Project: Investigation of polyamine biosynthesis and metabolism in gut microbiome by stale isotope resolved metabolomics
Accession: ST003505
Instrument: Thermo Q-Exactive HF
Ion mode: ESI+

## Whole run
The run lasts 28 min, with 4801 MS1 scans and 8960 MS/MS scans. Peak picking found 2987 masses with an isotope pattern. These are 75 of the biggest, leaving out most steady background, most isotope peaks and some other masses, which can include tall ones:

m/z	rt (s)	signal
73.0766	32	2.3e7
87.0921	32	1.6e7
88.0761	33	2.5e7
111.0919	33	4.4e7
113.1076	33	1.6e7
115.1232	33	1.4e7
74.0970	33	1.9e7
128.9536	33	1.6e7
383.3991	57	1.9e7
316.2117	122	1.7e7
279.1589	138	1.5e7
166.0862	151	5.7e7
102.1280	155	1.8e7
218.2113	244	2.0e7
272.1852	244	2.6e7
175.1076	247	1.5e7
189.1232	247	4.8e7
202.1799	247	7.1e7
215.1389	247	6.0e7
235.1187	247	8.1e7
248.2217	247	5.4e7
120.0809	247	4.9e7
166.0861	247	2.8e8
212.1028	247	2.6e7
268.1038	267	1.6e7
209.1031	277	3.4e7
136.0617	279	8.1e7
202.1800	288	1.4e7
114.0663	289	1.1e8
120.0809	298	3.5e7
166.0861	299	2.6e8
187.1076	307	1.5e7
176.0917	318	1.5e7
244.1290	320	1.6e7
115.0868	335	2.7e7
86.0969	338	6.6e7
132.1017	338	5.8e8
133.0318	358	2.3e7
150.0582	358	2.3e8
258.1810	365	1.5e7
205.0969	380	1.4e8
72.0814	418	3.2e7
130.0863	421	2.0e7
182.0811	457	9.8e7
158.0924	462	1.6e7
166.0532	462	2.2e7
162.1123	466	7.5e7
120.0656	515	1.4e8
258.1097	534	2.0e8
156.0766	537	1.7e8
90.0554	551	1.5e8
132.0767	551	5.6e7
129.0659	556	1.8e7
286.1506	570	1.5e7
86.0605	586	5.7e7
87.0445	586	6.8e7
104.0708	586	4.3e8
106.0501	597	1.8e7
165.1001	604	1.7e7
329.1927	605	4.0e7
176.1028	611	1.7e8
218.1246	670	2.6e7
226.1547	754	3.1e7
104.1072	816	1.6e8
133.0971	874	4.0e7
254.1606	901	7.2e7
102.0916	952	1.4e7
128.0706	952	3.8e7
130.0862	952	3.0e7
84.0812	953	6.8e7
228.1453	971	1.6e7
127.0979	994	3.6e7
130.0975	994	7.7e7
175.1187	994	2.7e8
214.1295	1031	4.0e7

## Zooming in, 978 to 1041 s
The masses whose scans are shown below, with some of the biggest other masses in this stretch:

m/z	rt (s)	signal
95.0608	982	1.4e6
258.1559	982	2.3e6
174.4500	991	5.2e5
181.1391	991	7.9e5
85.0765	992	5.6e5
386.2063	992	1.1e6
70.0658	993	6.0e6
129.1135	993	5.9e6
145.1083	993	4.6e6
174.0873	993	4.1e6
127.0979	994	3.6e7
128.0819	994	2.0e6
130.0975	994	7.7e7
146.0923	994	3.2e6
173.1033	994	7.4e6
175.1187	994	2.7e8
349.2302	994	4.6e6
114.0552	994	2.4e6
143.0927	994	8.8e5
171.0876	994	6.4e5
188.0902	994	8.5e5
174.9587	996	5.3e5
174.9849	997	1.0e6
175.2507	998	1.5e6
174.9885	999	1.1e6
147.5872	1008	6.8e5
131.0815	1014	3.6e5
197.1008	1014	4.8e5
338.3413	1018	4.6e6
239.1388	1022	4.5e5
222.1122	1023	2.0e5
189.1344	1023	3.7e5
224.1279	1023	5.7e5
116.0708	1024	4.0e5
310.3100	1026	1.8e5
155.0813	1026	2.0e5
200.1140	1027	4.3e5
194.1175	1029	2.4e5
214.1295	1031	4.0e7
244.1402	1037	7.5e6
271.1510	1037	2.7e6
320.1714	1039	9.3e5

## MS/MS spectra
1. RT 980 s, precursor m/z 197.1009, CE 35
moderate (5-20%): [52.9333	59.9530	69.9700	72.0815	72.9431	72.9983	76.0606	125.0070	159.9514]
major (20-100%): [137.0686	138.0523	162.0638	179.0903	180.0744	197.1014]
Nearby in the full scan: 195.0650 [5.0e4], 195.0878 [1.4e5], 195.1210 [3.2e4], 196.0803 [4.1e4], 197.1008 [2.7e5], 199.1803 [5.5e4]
[M+Na]+ of C6H14N4O2, probably Arginine, NC(N)=NCCCC(N)C(=O)O. Estimated probability 0.75.
Chance of each structure for C6H14N4O2 [M+Na]+: 0.75 Arginine, NC(N)=NCCCC(N)C(=O)O; 0.25 none of these
Fragment ions: 72.0815: C4H10N+; 137.0686: C5H10N2NaO+; 138.0523: C5H9NNaO2+; 179.0903: C6H12N4NaO+; 180.0744: C6H11N3NaO2+; 197.1014: C6H14N4NaO2+ precursor

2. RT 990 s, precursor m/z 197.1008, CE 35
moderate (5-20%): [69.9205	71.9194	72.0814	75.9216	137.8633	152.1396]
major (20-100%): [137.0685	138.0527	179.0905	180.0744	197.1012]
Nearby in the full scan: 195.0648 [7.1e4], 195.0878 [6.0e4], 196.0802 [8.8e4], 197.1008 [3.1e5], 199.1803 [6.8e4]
[M+Na]+ of C6H14N4O2, probably Arginine, NC(N)=NCCCC(N)C(=O)O. Estimated probability 0.75.
Chance of each structure for C6H14N4O2 [M+Na]+: 0.75 Arginine, NC(N)=NCCCC(N)C(=O)O; 0.25 none of these
Fragment ions: 72.0814: C4H10N+; 137.0685: C5H10N2NaO+; 138.0527: C5H9NNaO2+; 179.0905: C6H12N4NaO+; 180.0744: C6H11N3NaO2+; 197.1012: C6H14N4NaO2+ precursor

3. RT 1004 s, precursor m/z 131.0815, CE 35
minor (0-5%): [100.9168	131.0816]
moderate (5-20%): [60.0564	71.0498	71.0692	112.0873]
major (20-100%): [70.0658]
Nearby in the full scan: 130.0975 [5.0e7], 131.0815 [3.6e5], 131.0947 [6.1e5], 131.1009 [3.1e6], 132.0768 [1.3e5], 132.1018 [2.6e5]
Composition C5H11N2O2+; not identified further. Estimated probability 0.94.
Fragment ions: 70.0658: C4H8N+; 71.0498: C4H7O+; 131.0816: C5H11N2O2+ precursor

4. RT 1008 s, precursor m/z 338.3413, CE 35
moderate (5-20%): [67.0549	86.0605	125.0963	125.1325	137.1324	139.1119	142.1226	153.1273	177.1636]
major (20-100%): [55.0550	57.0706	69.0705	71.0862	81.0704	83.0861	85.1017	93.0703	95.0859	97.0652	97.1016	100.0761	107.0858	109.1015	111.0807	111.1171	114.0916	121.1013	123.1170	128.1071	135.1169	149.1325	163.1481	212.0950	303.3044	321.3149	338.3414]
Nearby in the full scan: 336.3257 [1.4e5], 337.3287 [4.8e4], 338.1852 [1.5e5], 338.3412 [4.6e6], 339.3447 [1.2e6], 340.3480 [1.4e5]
[M+H]+ of FA 22:1 amide, C22H43NO; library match, given at the level the spectrum supports. The chain is known only by its carbons and double bonds.
Fragment ions: 55.0550: C4H7+; 57.0706: C4H9+; 67.0549: C5H7+; 69.0705: C5H9+; 71.0862: C5H11+; 81.0704: C6H9+; 83.0861: C6H11+; 85.1017: C6H13+; 86.0605: C4H8NO+; 93.0703: C7H9+; 95.0859: C7H11+; 97.0652: C6H9O+; 97.1016: C7H13+; 100.0761: C5H10NO+; 107.0858: C8H11+; 109.1015: C8H13+; 111.0807: C7H11O+; 111.1171: C8H15+; 114.0916: C6H12NO+; 121.1013: C9H13+; 123.1170: C9H15+; 125.0963: C8H13O+; 125.1325: C9H17+; 128.1071: C7H14NO+; 135.1169: C10H15+; 137.1324: C10H17+; 139.1119: C9H15O+; 142.1226: C8H16NO+; 149.1325: C11H17+; 163.1481: C12H19+; 177.1636: C13H21+; 303.3044: C22H39+; 321.3149: C22H41O+; 338.3414: C22H44NO+ precursor

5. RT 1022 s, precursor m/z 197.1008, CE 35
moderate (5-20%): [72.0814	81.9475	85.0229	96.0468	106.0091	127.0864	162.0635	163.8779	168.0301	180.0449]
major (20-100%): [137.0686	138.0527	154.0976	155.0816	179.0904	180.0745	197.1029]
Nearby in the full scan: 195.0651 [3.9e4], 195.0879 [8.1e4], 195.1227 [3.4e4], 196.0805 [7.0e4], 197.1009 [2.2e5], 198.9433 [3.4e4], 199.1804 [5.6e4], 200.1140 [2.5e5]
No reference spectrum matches. Formula: undetermined. Neutral losses: NH3 to 180.0745, H2O to 179.0904, H2O + NH3 to 162.0635. Low-mass fragments fit 127.0864 C6H11N2O+, 72.0814 C4H10N+.

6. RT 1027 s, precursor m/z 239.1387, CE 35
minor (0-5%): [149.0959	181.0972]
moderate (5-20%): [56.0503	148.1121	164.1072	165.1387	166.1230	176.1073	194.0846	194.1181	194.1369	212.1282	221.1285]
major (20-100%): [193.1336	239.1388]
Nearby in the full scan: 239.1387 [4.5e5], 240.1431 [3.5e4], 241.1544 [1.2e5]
Composition C12H19N2O3+; not identified further. Estimated probability 0.98.
Fragment ions: 56.0503: C3H6N+; 148.1121: C10H14N+; 164.1072: C10H14NO+; 165.1387: C10H17N2+; 166.1230: C10H16NO+; 176.1073: C11H14NO+; 181.0972: C9H13N2O2+; 193.1336: C11H17N2O+; 194.1181: C11H16NO2+; 212.1282: C11H18NO3+; 221.1285: C12H17N2O2+; 239.1388: C12H19N2O3+ precursor

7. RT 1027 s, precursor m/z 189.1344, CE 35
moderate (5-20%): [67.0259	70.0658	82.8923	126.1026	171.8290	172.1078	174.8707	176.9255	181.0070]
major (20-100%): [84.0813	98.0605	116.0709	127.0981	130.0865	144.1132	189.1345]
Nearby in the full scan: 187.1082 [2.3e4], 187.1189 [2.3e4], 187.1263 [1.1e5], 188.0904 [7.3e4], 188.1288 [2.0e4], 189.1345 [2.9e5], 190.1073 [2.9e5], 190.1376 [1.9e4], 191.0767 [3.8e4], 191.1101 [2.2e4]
Composition C7H17N4O2+; not identified further. Estimated probability 1.00.
Fragment ions: 70.0658: C4H8N+; 84.0813: C5H10N+; 98.0605: C5H8NO+; 116.0709: C5H10NO2+; 126.1026: C6H12N3+; 127.0981: C5H11N4+; 130.0865: C6H12NO2+; 144.1132: C6H14N3O+; 172.1078: C7H14N3O2+; 189.1345: C7H17N4O2+ precursor

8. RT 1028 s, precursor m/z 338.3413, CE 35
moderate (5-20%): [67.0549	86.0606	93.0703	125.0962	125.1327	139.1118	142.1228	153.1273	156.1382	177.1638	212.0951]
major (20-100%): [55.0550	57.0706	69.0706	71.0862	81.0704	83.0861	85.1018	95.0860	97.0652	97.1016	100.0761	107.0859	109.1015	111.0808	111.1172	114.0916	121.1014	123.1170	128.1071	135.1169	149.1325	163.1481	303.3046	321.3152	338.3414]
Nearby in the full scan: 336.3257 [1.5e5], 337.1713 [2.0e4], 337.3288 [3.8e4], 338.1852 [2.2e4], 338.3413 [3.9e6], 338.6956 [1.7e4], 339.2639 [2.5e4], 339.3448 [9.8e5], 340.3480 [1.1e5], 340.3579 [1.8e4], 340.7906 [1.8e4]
Composition C22H44NO+; not identified further. Estimated probability 1.00. Class: Fatty Acyls.
Fragment ions: 55.0550: C4H7+; 57.0706: C4H9+; 67.0549: C5H7+; 69.0706: C5H9+; 71.0862: C5H11+; 81.0704: C6H9+; 83.0861: C6H11+; 85.1018: C6H13+; 86.0606: C4H8NO+; 93.0703: C7H9+; 95.0860: C7H11+; 97.0652: C6H9O+; 97.1016: C7H13+; 100.0761: C5H10NO+; 107.0859: C8H11+; 109.1015: C8H13+; 111.0808: C7H11O+; 111.1172: C8H15+; 114.0916: C6H12NO+; 121.1014: C9H13+; 123.1170: C9H15+; 125.0962: C8H13O+; 125.1327: C9H17+; 128.1071: C7H14NO+; 135.1169: C10H15+; 139.1118: C9H15O+; 142.1228: C8H16NO+; 149.1325: C11H17+; 153.1273: C10H17O+; 156.1382: C9H18NO+; 163.1481: C12H19+; 177.1638: C13H21+; 303.3046: C22H39+; 321.3152: C22H41O+; 338.3414: C22H44NO+ precursor

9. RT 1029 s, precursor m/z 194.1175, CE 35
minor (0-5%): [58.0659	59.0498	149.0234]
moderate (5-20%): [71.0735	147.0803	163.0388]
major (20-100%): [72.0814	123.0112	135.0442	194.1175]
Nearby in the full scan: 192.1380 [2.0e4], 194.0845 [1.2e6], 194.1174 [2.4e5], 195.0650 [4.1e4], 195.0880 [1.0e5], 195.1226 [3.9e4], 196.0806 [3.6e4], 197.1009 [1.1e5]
Composition C11H16NO2+; not identified further. Estimated probability 1.00.
Fragment ions: 72.0814: C4H10N+; 135.0442: C8H7O2+; 147.0803: C10H11O+; 194.1175: C11H16NO2+ precursor

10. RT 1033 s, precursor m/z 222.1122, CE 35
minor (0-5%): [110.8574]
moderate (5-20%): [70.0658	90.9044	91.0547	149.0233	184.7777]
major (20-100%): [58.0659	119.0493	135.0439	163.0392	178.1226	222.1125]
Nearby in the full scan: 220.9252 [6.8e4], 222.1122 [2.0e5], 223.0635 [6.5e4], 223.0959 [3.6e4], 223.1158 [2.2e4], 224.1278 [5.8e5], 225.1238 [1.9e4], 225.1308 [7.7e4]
Composition C12H16NO3+; not identified further. Estimated probability 1.00.
Chance of each structure for C12H16NO3 [M]+: 0.09 C[N+](C)(C)CC(=O)c1ccc(C(=O)O)cc1 (in silico); 0.07 C[N+](C)(C)C(C(=O)O)C(=O)c1ccccc1 (in silico); 0.84 none of these
Fragment ions: 58.0659: C3H8N+; 70.0658: C4H8N+; 91.0547: C7H7+; 119.0493: C8H7O+; 135.0439: C8H7O2+; 149.0233: C8H5O3+; 163.0392: C9H7O3+; 178.1226: C11H16NO+; 222.1125: C12H16NO3+ precursor

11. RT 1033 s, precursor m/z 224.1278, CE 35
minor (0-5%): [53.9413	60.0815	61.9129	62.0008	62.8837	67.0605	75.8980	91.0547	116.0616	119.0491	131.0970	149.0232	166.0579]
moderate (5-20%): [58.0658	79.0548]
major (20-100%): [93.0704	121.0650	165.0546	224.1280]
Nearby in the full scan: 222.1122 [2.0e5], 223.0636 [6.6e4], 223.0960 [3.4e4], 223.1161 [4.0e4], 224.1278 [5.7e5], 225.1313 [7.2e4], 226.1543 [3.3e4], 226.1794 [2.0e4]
Composition C12H18NO3+; not identified further. Estimated probability 1.00.
Fragment ions: 58.0658: C3H8N+; 60.0815: C3H10N+; 79.0548: C6H7+; 91.0547: C7H7+; 93.0704: C7H9+; 119.0491: C8H7O+; 121.0650: C8H9O+; 165.0546: C9H9O3+; 224.1280: C12H18NO3+ precursor

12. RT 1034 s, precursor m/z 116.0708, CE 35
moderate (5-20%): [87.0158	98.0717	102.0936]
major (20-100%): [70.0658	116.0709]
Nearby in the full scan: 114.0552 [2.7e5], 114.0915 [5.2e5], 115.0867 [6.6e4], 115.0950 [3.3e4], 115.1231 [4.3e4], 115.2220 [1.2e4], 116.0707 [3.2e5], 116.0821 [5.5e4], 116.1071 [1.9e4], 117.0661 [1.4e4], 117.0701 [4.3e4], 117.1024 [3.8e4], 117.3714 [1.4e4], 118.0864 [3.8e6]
Composition C5H10NO2+; not identified further. May be an in-source fragment. Estimated probability 0.97.
Fragment ions: 70.0658: C4H8N+; 116.0709: C5H10NO2+ precursor

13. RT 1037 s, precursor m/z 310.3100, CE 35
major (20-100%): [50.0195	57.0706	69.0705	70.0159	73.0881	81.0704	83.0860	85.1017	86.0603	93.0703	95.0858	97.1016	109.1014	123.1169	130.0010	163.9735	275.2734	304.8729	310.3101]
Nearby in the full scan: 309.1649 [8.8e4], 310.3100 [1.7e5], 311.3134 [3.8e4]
Composition C20H40NO+; not identified further. Estimated probability 0.99.
Fragment ions: 57.0706: C4H9+; 69.0705: C5H9+; 81.0704: C6H9+; 83.0860: C6H11+; 85.1017: C6H13+; 86.0603: C4H8NO+; 93.0703: C7H9+; 95.0858: C7H11+; 97.1016: C7H13+; 109.1014: C8H13+; 123.1169: C9H15+; 275.2734: C20H35+; 310.3101: C20H40NO+ precursor

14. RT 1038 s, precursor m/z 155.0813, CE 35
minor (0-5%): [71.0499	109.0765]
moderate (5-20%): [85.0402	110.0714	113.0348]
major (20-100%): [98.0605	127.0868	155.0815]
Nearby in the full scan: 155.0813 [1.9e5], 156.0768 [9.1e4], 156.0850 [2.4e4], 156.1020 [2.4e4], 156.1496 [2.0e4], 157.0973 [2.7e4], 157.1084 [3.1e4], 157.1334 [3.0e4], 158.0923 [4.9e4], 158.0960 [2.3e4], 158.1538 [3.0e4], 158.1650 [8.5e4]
Composition C7H11N2O2+; not identified further. Estimated probability 1.00.
Fragment ions: 71.0499: C4H7O+; 85.0402: C3H5N2O+; 98.0605: C5H8NO+; 113.0348: C4H5N2O2+; 127.0868: C6H11N2O+; 155.0815: C7H11N2O2+ precursor

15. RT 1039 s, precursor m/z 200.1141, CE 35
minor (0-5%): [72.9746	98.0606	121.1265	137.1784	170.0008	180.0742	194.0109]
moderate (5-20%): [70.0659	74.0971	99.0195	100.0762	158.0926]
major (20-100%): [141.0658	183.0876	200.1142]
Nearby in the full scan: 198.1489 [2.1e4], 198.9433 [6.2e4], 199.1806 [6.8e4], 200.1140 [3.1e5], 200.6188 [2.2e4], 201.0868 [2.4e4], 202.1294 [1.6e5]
Likely formula C7H13N5O2 ([M+H]+, ion C7H14N5O2+). Estimated probability 0.95.
Chance of each structure for C7H13N5O2 [M+H]+: 0.34 2-[3-(2,5-dioxoimidazolidin-4-yl)propyl]guanidine, NC(N)=NCCCC1NC(=O)NC1=O; 0.08 2-[(1S)-1-(2,5-dioxoimidazolidin-4-yl)propyl]guanidine, CCC(N=C(N)N)C1NC(=O)NC1=O; 0.58 none of these
Fragment ions: 70.0659: C4H8N+; 74.0971: C4H12N+; 98.0606: C5H8NO+; 99.0195: C3H3N2O2+; 100.0762: C5H10NO+; 141.0658: C6H9N2O2+; 158.0926: C6H12N3O2+; 183.0876: C7H11N4O2+; 200.1142: C7H14N5O2+ precursor

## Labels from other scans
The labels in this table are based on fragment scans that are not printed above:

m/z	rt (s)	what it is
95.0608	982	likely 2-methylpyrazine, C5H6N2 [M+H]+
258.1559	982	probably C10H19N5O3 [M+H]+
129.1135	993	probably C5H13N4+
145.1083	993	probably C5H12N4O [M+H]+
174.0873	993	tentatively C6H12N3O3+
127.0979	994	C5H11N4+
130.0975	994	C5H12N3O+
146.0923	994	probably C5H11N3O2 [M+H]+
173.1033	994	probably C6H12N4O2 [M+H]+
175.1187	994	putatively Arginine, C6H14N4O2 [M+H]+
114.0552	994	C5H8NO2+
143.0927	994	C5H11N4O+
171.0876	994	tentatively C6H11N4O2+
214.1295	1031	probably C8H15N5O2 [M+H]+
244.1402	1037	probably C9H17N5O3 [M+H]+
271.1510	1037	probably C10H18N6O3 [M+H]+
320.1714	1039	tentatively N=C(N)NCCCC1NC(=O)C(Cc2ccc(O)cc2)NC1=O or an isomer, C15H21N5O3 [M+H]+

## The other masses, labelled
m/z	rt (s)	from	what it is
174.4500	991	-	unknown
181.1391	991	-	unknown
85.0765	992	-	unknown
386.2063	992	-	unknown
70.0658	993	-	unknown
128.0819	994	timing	probably [M+H-NH3]+ of the molecule that gives 145.1083 (C5H12N4O)
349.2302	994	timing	probably [2M+H]+ of the molecule that gives 175.1187 (putatively Arginine)
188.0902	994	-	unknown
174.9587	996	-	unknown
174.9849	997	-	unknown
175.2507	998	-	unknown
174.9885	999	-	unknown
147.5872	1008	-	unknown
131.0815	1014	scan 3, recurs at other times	C5H11N2O2+ (perhaps background, or a peak's tail)
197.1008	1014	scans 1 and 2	likely Arginine, C6H14N4O2 [M+Na]+
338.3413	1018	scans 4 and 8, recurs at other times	putatively FA 22:1 amide, C22H43NO [M+H]+, usually a lab contaminant (perhaps background, or a peak's tail)
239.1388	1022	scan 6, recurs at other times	C12H19N2O3+ (perhaps background, or a peak's tail)
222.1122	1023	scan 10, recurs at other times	C12H16NO3+ (perhaps background, or a peak's tail)
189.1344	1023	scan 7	C7H17N4O2+
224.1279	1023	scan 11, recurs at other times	C12H18NO3+ (perhaps background, or a peak's tail)
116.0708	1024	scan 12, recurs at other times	C5H10NO2+ (perhaps background, or a peak's tail)
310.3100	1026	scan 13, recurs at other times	C20H40NO+ (perhaps background, or a peak's tail)
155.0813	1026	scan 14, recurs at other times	C7H11N2O2+ (perhaps background, or a peak's tail)
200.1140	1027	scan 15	probably C7H13N5O2 [M+H]+
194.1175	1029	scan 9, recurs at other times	C11H16NO2+ (perhaps background, or a peak's tail)

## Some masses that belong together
- At 993 s, 2 masses probably come from one molecule, C5H12N4O: 145.1083 [M+H]+ and 128.0819 [M+H-NH3]+.
- At 994 s, 2 masses probably come from one molecule, putatively Arginine (C6H14N4O2): 175.1187 [M+H]+ and 349.2302 [2M+H]+.